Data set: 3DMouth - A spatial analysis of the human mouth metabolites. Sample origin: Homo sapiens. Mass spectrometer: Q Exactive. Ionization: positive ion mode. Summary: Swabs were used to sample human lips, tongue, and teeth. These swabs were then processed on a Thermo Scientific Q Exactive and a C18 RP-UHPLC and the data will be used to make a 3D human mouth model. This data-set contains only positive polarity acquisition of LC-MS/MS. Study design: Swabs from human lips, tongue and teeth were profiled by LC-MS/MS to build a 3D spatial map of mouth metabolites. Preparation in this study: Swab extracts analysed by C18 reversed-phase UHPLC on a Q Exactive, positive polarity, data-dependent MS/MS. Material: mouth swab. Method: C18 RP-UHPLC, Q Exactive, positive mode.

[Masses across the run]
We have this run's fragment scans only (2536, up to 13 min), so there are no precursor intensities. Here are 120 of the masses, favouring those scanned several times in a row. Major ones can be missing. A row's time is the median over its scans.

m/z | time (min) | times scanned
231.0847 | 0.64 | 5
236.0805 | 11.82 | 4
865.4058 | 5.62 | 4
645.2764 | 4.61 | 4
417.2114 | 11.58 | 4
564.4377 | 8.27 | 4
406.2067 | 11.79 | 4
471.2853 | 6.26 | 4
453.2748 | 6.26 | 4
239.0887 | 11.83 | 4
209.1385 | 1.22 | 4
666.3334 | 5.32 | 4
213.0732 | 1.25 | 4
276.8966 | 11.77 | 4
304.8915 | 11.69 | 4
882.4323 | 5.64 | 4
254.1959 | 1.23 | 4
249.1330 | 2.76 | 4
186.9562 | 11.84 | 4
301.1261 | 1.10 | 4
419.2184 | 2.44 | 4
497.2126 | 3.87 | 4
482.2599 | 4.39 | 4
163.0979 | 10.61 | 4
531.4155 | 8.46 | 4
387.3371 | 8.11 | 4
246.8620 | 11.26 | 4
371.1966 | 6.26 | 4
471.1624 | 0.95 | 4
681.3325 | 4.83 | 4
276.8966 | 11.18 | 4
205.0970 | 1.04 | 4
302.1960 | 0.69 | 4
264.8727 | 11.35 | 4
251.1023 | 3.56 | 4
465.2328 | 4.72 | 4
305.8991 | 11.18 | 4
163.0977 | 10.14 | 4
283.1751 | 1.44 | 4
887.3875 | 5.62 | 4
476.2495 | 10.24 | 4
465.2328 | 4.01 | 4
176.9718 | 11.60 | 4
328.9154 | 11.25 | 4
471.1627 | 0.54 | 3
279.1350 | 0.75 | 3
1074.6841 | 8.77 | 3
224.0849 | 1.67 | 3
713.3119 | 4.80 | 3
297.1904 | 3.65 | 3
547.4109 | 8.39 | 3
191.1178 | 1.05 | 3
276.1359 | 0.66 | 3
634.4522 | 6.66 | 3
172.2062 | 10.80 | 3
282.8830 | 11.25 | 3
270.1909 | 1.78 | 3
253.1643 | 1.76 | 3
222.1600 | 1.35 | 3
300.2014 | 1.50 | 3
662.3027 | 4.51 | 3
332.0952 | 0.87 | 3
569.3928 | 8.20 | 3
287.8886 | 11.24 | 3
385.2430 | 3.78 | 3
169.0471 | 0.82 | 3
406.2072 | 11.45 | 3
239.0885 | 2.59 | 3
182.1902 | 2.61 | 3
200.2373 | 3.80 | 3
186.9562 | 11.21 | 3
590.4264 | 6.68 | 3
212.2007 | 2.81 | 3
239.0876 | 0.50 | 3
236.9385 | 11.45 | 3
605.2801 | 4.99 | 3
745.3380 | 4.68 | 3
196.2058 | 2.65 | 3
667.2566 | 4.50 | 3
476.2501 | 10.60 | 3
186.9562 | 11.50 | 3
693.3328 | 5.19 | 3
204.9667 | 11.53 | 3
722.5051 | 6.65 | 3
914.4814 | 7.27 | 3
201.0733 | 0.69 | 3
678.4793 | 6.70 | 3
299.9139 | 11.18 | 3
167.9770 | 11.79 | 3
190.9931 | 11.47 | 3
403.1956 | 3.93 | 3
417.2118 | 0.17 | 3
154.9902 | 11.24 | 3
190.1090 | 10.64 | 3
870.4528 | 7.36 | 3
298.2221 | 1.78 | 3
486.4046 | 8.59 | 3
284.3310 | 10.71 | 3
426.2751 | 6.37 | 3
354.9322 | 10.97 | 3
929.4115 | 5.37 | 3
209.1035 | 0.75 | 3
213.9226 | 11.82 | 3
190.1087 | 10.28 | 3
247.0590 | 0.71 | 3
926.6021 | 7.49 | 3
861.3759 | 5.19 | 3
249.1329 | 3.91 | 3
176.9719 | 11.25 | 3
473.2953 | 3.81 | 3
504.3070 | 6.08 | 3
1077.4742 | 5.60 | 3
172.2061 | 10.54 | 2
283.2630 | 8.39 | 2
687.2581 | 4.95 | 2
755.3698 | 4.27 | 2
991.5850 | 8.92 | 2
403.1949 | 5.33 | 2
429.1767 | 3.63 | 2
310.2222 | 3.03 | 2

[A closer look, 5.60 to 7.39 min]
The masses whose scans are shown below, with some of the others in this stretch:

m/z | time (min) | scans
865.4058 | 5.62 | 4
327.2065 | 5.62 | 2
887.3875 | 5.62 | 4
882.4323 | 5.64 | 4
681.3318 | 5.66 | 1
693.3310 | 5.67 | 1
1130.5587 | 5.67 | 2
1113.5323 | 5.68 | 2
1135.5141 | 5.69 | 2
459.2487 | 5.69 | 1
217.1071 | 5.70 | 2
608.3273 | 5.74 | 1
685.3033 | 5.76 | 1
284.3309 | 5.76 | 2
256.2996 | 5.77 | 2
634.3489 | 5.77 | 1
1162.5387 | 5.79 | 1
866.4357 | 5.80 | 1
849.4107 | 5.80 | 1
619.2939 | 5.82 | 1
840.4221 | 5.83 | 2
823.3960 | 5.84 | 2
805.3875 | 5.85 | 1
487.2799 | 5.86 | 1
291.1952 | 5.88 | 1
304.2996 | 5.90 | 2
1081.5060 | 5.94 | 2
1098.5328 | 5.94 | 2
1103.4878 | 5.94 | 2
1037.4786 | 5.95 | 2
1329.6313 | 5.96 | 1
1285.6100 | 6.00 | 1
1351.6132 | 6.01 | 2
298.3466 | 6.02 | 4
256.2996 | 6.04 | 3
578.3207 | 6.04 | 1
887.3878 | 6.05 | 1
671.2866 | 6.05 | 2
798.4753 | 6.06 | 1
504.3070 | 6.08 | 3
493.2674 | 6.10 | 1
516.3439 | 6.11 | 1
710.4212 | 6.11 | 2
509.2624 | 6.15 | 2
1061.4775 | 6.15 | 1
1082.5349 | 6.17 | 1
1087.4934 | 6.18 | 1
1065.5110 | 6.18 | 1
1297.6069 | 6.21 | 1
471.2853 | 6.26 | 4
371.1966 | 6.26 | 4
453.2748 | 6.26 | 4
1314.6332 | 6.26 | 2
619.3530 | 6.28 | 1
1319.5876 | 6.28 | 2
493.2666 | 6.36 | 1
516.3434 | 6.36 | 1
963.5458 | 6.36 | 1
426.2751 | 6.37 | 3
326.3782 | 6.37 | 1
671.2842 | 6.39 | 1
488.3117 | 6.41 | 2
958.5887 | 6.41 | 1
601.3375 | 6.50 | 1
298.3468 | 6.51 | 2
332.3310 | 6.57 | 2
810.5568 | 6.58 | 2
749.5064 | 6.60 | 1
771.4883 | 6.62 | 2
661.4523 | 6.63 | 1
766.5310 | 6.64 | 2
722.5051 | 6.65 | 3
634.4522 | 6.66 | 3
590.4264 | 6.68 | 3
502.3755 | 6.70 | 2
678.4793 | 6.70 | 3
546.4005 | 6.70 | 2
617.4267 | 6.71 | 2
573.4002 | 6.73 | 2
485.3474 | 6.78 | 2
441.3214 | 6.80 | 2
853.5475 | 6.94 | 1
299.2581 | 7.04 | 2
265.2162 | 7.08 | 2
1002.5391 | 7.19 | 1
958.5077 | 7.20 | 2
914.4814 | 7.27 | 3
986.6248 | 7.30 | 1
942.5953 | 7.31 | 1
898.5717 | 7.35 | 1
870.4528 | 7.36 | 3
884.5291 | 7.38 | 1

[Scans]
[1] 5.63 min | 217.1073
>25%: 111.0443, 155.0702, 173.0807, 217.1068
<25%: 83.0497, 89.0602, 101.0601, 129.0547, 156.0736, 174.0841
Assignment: Composition C10H17O5+; not identified further. (p = 0.99).
Assigned peaks: 83.0497 C5H7O+ | 89.0602 C4H9O2+ | 101.0601 C5H9O2+ | 111.0443 C6H7O2+ | 129.0547 C6H9O3+

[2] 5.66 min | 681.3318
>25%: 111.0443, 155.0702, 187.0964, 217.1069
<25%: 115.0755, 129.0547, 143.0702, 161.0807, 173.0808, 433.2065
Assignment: Likely formula C31H52O16 ([M+H]+, ion C31H53O16+). (p = 0.92). Class: Carboxylic acids and derivatives.
Assigned peaks: 111.0443 C6H7O2+ | 115.0755 C6H11O2+ | 129.0547 C6H9O3+ | 143.0702 C7H11O3+ | 161.0807 C7H13O4+ | 187.0964 C9H15O4+ | 433.2065 C20H33O10+

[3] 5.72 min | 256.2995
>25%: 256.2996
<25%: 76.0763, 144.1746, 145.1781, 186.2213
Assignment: Composition C17H38N+; not identified further. (p = 1.00). Class: Organonitrogen compounds.
Assigned peaks: 144.1746 C9H22N+ | 186.2213 C12H28N+ | 256.2996 precursor

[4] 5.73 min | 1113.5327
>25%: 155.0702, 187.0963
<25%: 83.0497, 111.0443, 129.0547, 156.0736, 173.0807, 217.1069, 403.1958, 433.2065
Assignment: Tentative composition C51H85O26+. (p = 0.51).
Assigned peaks: 83.0497 C5H7O+ | 111.0443 C6H7O2+ | 129.0547 C6H9O3+ | 187.0963 C9H15O4+ | 403.1958 C19H31O9+ | 433.2065 C20H33O10+

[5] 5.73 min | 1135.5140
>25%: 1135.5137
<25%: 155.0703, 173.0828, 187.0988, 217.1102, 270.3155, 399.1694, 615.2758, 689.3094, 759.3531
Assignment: Unknown.

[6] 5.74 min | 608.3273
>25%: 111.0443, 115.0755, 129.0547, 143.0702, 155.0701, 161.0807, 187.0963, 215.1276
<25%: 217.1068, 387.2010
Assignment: Likely formula C28H46O13 ([M+NH4]+, ion C28H50NO13+). (p = 0.96). Class: Carboxylic acids and derivatives.
Assigned peaks: 111.0443 C6H7O2+ | 115.0755 C6H11O2+ | 129.0547 C6H9O3+ | 143.0702 C7H11O3+ | 161.0807 C7H13O4+ | 187.0963 C9H15O4+ | 215.1276 C11H19O4+ | 387.2010 C19H31O8+

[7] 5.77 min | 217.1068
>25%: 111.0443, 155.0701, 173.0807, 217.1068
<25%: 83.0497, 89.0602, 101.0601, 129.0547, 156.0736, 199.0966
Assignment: Composition C10H17O5+; not identified further. (p = 0.99).
Assigned peaks: 83.0497 C5H7O+ | 89.0602 C4H9O2+ | 101.0601 C5H9O2+ | 111.0443 C6H7O2+ | 129.0547 C6H9O3+ | 199.0966 C10H15O4+

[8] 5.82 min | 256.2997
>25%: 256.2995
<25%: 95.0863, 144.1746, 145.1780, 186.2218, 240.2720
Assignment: Composition C17H38N+; not identified further. (p = 1.00). Class: Organonitrogen compounds.
Assigned peaks: 144.1746 C9H22N+ | 186.2218 C12H28N+ | 256.2995 precursor

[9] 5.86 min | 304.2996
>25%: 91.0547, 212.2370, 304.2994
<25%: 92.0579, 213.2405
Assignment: Benzododecinium, CCCCCCCCCCCC[N+](C)(C)Cc1ccccc1 or a close isomer (C21H38N, [M]+). (p = 0.97). Class: Benzene and substituted derivatives.
Assigned peaks: 91.0547 C7H7+ | 212.2370 C14H30N+ | 304.2994 precursor

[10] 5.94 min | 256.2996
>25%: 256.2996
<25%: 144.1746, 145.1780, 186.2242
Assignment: Composition C17H38N+; not identified further. (p = 1.00). Class: Organonitrogen compounds.
Assigned peaks: 144.1746 C9H22N+ | 256.2996 precursor

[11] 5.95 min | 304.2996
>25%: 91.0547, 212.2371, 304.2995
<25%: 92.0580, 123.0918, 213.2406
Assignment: Benzododecinium, CCCCCCCCCCCC[N+](C)(C)Cc1ccccc1 or a close isomer (C21H38N, [M]+). (p = 0.96). Class: Benzene and substituted derivatives.
Assigned peaks: 91.0547 C7H7+ | 212.2371 C14H30N+ | 304.2995 precursor

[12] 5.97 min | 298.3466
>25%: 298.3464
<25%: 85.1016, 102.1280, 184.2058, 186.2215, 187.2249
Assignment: Composition C20H44N+; not identified further. (p = 0.97). Class: Organonitrogen compounds.
Assigned peaks: 102.1280 C6H16N+ | 186.2215 C12H28N+ | 298.3464 precursor

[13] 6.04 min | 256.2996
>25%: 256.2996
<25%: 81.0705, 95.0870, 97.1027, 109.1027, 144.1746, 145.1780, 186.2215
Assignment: Composition C17H38N+; not identified further. (p = 1.00). Class: Organonitrogen compounds.
Assigned peaks: 97.1027 C7H13+ | 144.1746 C9H22N+ | 186.2215 C12H28N+ | 256.2996 precursor

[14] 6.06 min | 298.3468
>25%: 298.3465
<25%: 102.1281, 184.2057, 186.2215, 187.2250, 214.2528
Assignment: Composition C20H44N+; not identified further. (p = 0.97). Class: Organonitrogen compounds.
Assigned peaks: 102.1281 C6H16N+ | 186.2215 C12H28N+ | 298.3465 precursor

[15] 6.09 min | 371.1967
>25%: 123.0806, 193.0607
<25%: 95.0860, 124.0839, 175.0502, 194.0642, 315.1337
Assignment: Likely formula C21H26N2O4 ([M+H]+, ion C21H27N2O4+). (p = 0.92). Class: Benzene and substituted derivatives.
Assigned peaks: 123.0806 C8H11O+ | 175.0502 C9H7N2O2+ | 193.0607 C9H9N2O3+ | 315.1337 C17H19N2O4+

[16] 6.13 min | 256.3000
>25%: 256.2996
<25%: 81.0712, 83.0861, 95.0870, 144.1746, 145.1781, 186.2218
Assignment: Composition C17H38N+; not identified further. (p = 1.00). Class: Organonitrogen compounds.
Assigned peaks: 83.0861 C6H11+ | 144.1746 C9H22N+ | 186.2218 C12H28N+ | 256.2996 precursor

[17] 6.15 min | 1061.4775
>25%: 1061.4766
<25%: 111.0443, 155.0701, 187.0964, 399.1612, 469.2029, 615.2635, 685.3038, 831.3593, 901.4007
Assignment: No annotation.

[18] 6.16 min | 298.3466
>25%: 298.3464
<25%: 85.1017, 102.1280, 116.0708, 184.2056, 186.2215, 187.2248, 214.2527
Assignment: Composition C20H44N+; not identified further. (p = 0.97). Class: Organonitrogen compounds.
Assigned peaks: 102.1280 C6H16N+ | 186.2215 C12H28N+ | 298.3464 precursor

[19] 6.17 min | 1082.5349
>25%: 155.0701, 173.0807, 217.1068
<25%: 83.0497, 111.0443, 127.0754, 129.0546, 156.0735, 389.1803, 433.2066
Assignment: Tentative composition C50H84NO24+. This ion alone may not settle the call. (p = 0.77).
Assigned peaks: 83.0497 C5H7O+ | 111.0443 C6H7O2+ | 127.0754 C7H11O2+ | 129.0546 C6H9O3+ | 389.1803 C18H29O9+ | 433.2066 C20H33O10+

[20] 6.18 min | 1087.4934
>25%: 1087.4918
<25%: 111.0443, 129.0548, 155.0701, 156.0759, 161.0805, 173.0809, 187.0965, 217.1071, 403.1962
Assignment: Tentative composition C50H80NaO24+. This ion alone may not settle the call. (p = 0.83).
Assigned peaks: 111.0443 C6H7O2+ | 129.0548 C6H9O3+ | 161.0805 C7H13O4+ | 187.0965 C9H15O4+ | 1087.4918 precursor

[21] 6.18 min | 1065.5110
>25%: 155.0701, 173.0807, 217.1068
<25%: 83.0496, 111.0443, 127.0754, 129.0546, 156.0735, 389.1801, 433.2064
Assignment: Tentative composition C50H81O24+. (p = 0.85).
Assigned peaks: 83.0496 C5H7O+ | 111.0443 C6H7O2+ | 127.0754 C7H11O2+ | 129.0546 C6H9O3+ | 389.1801 C18H29O9+ | 433.2064 C20H33O10+

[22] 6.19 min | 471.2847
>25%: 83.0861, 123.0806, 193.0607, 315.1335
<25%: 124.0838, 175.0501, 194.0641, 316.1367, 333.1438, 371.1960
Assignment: Tentative composition C27H39N2O5+. (p = 0.52).
Assigned peaks: 83.0861 C6H11+ | 123.0806 C8H11O+ | 175.0501 C9H7N2O2+ | 193.0607 C9H9N2O3+ | 315.1335 C17H19N2O4+ | 333.1438 C17H21N2O5+ | 371.1960 C21H27N2O4+

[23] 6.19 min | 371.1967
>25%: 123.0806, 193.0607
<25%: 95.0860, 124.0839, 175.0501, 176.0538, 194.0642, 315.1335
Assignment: Likely formula C21H26N2O4 ([M+H]+, ion C21H27N2O4+). (p = 0.92). Class: Benzene and substituted derivatives.
Assigned peaks: 123.0806 C8H11O+ | 175.0501 C9H7N2O2+ | 193.0607 C9H9N2O3+ | 315.1335 C17H19N2O4+

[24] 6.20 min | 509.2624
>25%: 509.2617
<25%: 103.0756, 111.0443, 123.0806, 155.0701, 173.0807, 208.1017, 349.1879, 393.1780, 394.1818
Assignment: Likely formula C27H38N2O6 ([M+Na]+, ion C27H38N2NaO6+). This ion alone may not settle the call. (p = 0.75).
Assigned peaks: 103.0756 C5H11O2+ | 111.0443 C6H7O2+ | 123.0806 C8H11O+ | 349.1879 C20H26N2NaO2+ | 393.1780 C21H26N2NaO4+ | 509.2617 precursor

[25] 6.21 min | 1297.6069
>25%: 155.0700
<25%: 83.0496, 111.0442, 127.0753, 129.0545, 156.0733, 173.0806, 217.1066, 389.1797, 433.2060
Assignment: Tentative composition C60H97O30+. (p = 0.66).
Assigned peaks: 83.0496 C5H7O+ | 111.0442 C6H7O2+ | 127.0753 C7H11O2+

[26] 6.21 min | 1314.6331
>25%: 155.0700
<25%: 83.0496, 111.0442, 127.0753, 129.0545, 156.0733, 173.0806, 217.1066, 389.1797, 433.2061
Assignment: Likely formula C30H48O15 ([2M+NH4]+, ion C60H100NO30+). (p = 0.89). Class: Carboxylic acids and derivatives. This ion alone may not settle the call.
Assigned peaks: 83.0496 C5H7O+ | 111.0442 C6H7O2+ | 127.0753 C7H11O2+

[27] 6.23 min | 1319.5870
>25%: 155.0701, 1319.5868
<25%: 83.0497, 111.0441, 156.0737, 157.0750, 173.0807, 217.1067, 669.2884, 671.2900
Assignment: Elutes with scan 26, and together they fit one molecule, C30H48O15, as [2M+NH4]+ there and [2M+Na]+ here. The ion is then C60H96NaO30+.
Assigned peaks: 83.0497 C5H7O+ | 111.0441 C6H7O2+ | 1319.5868 precursor

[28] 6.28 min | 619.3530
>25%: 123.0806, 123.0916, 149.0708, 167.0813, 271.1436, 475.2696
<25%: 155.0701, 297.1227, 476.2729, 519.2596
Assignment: Small ions: 123.0916 C7H11N2+.

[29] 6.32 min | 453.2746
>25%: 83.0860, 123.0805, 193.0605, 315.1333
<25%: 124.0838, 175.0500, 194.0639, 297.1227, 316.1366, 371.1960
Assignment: Tentative composition C27H37N2O4+. (p = 0.52).
Assigned peaks: 83.0860 C6H11+ | 123.0805 C8H11O+ | 175.0500 C9H7N2O2+ | 193.0605 C9H9N2O3+ | 297.1227 C17H17N2O3+ | 315.1333 C17H19N2O4+ | 371.1960 C21H27N2O4+

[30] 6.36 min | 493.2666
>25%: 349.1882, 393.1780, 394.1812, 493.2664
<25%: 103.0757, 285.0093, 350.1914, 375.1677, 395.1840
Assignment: Likely formula C27H38N2O5 ([M+Na]+, ion C27H38N2NaO5+). This ion alone may not settle the call. (p = 0.82).
Assigned peaks: 349.1882 C20H26N2NaO2+ | 393.1780 C21H26N2NaO4+ | 493.2664 precursor

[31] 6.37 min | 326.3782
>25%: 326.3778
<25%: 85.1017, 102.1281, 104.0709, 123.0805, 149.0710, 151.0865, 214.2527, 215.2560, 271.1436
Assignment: Tentative composition C22H48N+. (p = 0.77).
Assigned peaks: 85.1017 C6H13+ | 102.1281 C6H16N+ | 214.2527 C14H32N+ | 326.3778 precursor

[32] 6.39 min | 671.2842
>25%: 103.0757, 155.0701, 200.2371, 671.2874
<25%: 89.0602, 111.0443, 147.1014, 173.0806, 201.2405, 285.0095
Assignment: Tentative composition C30H48NaO15+. This ion alone may not settle the call.

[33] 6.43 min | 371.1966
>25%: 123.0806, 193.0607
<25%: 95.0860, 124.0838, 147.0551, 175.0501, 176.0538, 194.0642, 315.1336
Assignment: Likely formula C21H26N2O4 ([M+H]+, ion C21H27N2O4+). (p = 0.92). Class: Benzene and substituted derivatives.
Assigned peaks: 123.0806 C8H11O+ | 175.0501 C9H7N2O2+ | 193.0607 C9H9N2O3+ | 315.1336 C17H19N2O4+

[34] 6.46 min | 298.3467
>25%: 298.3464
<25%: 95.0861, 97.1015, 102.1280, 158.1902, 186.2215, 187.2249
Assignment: Composition C20H44N+; not identified further. (p = 0.97). Class: Organonitrogen compounds.
Assigned peaks: 97.1015 C7H13+ | 102.1280 C6H16N+ | 158.1902 C10H24N+ | 186.2215 C12H28N+ | 298.3464 precursor

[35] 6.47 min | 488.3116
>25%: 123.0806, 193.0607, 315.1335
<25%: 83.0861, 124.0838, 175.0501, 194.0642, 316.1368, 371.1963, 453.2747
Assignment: Appears at about the same time as scan 30, and the two masses fit one molecule, C27H38N2O5, as [M+Na]+ there and [M+NH4]+ here. That would make the ion C27H42N3O5+.
Assigned peaks: 83.0861 C6H11+ | 123.0806 C8H11O+ | 175.0501 C9H7N2O2+ | 193.0607 C9H9N2O3+ | 315.1335 C17H19N2O4+ | 371.1963 C21H27N2O4+ | 453.2747 C27H37N2O4+

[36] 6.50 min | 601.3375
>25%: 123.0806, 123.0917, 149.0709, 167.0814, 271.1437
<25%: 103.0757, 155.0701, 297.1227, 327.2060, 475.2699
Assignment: Small ions: 123.0917 C7H11N2+.

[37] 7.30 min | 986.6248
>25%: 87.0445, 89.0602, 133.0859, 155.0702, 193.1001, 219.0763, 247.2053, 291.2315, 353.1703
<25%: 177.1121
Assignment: Small ions: 89.0602 C4H9O2+, 87.0445 C4H7O2+. Commonly read as 89.0602 (polyethylene glycol unit), though other structures fit.

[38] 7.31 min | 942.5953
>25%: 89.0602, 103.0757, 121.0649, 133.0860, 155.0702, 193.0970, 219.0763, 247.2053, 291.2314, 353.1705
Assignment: Small ions: 89.0602 C4H9O2+. Commonly read as 89.0602 (polyethylene glycol unit), though other structures fit.

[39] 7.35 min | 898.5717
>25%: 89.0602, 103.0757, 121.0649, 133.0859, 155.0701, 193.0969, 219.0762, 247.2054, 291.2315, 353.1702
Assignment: Small ions: 89.0602 C4H9O2+. Commonly read as 89.0602 (polyethylene glycol unit), though other structures fit.

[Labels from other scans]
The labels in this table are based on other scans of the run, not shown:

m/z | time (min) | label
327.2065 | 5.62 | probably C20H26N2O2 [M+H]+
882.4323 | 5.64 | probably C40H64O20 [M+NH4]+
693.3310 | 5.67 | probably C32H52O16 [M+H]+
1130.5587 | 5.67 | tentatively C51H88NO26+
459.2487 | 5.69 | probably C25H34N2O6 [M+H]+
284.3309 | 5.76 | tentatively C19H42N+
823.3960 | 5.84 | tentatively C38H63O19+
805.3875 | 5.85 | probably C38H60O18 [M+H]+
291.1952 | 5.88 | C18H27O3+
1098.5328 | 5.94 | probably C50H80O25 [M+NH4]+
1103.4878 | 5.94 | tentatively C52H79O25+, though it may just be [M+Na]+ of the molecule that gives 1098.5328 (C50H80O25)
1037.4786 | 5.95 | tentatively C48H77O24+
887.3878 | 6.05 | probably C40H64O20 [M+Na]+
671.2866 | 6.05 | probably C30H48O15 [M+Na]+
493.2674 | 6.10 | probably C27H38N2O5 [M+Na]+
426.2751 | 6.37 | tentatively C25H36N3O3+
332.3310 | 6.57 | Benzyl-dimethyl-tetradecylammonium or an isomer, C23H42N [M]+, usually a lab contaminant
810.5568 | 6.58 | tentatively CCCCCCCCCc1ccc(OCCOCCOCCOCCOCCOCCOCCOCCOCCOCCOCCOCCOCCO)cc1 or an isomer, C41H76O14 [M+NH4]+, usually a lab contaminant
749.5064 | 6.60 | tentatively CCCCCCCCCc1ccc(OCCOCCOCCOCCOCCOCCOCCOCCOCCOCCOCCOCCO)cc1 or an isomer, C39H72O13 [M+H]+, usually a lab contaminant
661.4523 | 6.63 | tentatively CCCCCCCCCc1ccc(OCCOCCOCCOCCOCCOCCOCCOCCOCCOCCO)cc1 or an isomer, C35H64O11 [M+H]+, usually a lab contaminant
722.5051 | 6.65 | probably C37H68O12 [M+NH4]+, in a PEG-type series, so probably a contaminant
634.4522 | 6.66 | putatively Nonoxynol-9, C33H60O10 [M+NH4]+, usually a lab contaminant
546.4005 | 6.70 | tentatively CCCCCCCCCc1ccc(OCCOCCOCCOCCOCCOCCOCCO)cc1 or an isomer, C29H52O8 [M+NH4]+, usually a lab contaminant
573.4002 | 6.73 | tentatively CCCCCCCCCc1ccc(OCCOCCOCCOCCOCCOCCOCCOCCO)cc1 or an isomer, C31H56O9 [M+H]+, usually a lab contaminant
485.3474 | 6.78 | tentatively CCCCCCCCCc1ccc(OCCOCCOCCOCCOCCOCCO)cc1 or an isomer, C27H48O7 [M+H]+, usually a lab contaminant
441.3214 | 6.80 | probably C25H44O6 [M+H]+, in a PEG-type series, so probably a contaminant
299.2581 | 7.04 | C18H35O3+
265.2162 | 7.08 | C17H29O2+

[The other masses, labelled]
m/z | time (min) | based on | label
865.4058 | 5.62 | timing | probably [M+H]+ of the molecule that gives 882.4323 (C40H64O20)
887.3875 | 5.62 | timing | probably [M+Na]+ of the molecule that gives 882.4323 (C40H64O20)
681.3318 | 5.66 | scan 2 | probably C31H52O16 [M+H]+
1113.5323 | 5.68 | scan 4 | tentatively C51H85O26+
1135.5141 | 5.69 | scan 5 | unlabelled
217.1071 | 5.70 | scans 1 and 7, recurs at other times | C10H17O5+ (perhaps background, or a peak's tail)
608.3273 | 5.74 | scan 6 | probably C28H46O13 [M+NH4]+
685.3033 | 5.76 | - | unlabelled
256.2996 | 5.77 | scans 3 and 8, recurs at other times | C17H38N+ (perhaps background, or a peak's tail)
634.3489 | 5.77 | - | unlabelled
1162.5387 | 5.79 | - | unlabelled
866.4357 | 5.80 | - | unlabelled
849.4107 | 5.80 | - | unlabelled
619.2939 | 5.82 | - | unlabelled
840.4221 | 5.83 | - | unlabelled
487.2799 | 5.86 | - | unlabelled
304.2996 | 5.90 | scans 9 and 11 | Benzododecinium or an isomer, C21H38N [M]+, usually a lab contaminant
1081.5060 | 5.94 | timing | probably [M+H]+ of the molecule that gives 1098.5328 (C50H80O25)
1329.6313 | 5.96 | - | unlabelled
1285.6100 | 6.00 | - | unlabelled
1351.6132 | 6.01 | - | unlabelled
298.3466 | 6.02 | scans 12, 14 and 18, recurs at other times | C20H44N+ (perhaps background, or a peak's tail)
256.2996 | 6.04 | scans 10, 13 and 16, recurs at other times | C17H38N+ (perhaps background, or a peak's tail)
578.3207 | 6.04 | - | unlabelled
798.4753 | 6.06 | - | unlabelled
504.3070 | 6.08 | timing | probably [M+NH4]+ of the molecule that gives 509.2624 (C27H38N2O6)
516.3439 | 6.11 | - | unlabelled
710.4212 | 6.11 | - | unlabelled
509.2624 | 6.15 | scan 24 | probably C27H38N2O6 [M+Na]+
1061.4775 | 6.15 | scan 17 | unlabelled
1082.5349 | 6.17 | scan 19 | tentatively C50H84NO24+
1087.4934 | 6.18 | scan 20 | tentatively C50H80NaO24+
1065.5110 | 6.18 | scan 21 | tentatively C50H81O24+
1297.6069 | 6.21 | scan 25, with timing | probably [2M+H]+ of the molecule that gives 1314.6332 (C30H48O15)
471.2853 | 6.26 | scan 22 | tentatively C27H39N2O5+
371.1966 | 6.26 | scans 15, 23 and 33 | probably C21H26N2O4 [M+H]+
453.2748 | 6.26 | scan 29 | tentatively C27H37N2O4+
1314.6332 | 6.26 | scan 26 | probably C30H48O15 [2M+NH4]+
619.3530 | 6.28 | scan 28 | unlabelled
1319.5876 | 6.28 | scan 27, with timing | probably [2M+Na]+ of the molecule that gives 1314.6332 (C30H48O15)
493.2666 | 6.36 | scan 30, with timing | probably [M+Na]+ of the molecule that gives 488.3117 (C27H38N2O5)
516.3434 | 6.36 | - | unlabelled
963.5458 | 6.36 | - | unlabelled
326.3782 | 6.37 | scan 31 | tentatively C22H48N+
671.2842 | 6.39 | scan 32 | tentatively C30H48NaO15+
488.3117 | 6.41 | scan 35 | probably C27H38N2O5 [M+NH4]+
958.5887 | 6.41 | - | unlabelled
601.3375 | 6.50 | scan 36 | unlabelled
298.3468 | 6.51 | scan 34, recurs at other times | C20H44N+ (perhaps background, or a peak's tail)
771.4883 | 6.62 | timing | probably [M+Na]+ of the molecule that gives 749.5064 (C39H72O13), usually a lab contaminant
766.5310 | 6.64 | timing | probably [M+NH4]+ of the molecule that gives 749.5064 (C39H72O13), usually a lab contaminant
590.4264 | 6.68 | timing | probably [M+NH4]+ of the molecule that gives 573.4002 (tentatively CCCCCCCCCc1ccc(OCCOCCOCCOCCOCCOCCOCCOCCO)cc1 or an isomer), usually a lab contaminant
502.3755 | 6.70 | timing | probably [M+NH4]+ of the molecule that gives 485.3474 (tentatively CCCCCCCCCc1ccc(OCCOCCOCCOCCOCCOCCO)cc1 or an isomer), usually a lab contaminant
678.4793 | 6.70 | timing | probably [M+NH4]+ of the molecule that gives 661.4523 (C35H64O11), usually a lab contaminant
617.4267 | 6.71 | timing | probably [M+H]+ of the molecule that gives 634.4522 (putatively Nonoxynol-9), usually a lab contaminant
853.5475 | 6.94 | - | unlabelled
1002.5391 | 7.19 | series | probably a PEG-type polymer or detergent, one of a series with steps of C2H4O
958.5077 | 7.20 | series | probably a PEG-type polymer or detergent, one of a series with steps of C2H4O
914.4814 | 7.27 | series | probably a PEG-type polymer or detergent, one of a series with steps of C2H4O
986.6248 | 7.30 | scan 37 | unlabelled
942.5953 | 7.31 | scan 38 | unlabelled
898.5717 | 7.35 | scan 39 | unlabelled
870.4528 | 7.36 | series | probably a PEG-type polymer or detergent, one of a series with steps of C2H4O
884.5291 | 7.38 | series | probably a PEG-type polymer or detergent, one of a series with steps of C2H4O

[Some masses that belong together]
- At 5.64 min, 3 masses probably come from one molecule, C40H64O20: 882.4323 [M+NH4]+, 865.4058 [M+H]+ and 887.3875 [M+Na]+.
- At 5.94 min, 2 masses probably come from one molecule, C50H80O25: 1098.5328 [M+NH4]+ and 1081.5060 [M+H]+.
- At 6.15 min, 2 masses probably come from one molecule, C27H38N2O6: 509.2624 [M+Na]+ and 504.3070 [M+NH4]+.
- At 6.26 min, 3 masses probably come from one molecule, C30H48O15: 1314.6332 [2M+NH4]+, 1297.6069 [2M+H]+ and 1319.5876 [2M+Na]+.
- At 6.41 min, 2 masses probably come from one molecule, C27H38N2O5: 488.3117 [M+NH4]+ and 493.2666 [M+Na]+.
- At 6.60 min, 3 masses probably come from one molecule, tentatively CCCCCCCCCc1ccc(OCCOCCOCCOCCOCCOCCOCCOCCOCCOCCOCCOCCO)cc1 or an isomer (C39H72O13), usually a lab contaminant: 749.5064 [M+H]+, 771.4883 [M+Na]+ and 766.5310 [M+NH4]+.
- At 6.63 min, 2 masses probably come from one molecule, tentatively CCCCCCCCCc1ccc(OCCOCCOCCOCCOCCOCCOCCOCCOCCOCCO)cc1 or an isomer (C35H64O11), usually a lab contaminant: 661.4523 [M+H]+ and 678.4793 [M+NH4]+.
- At 6.66 min, 2 masses probably come from one molecule, putatively Nonoxynol-9 (C33H60O10), usually a lab contaminant: 634.4522 [M+NH4]+ and 617.4267 [M+H]+.
- At 6.73 min, 2 masses probably come from one molecule, tentatively CCCCCCCCCc1ccc(OCCOCCOCCOCCOCCOCCOCCOCCO)cc1 or an isomer (C31H56O9), usually a lab contaminant: 573.4002 [M+H]+ and 590.4264 [M+NH4]+.
- At 6.78 min, 2 masses probably come from one molecule, tentatively CCCCCCCCCc1ccc(OCCOCCOCCOCCOCCOCCO)cc1 or an isomer (C27H48O7), usually a lab contaminant: 485.3474 [M+H]+ and 502.3755 [M+NH4]+.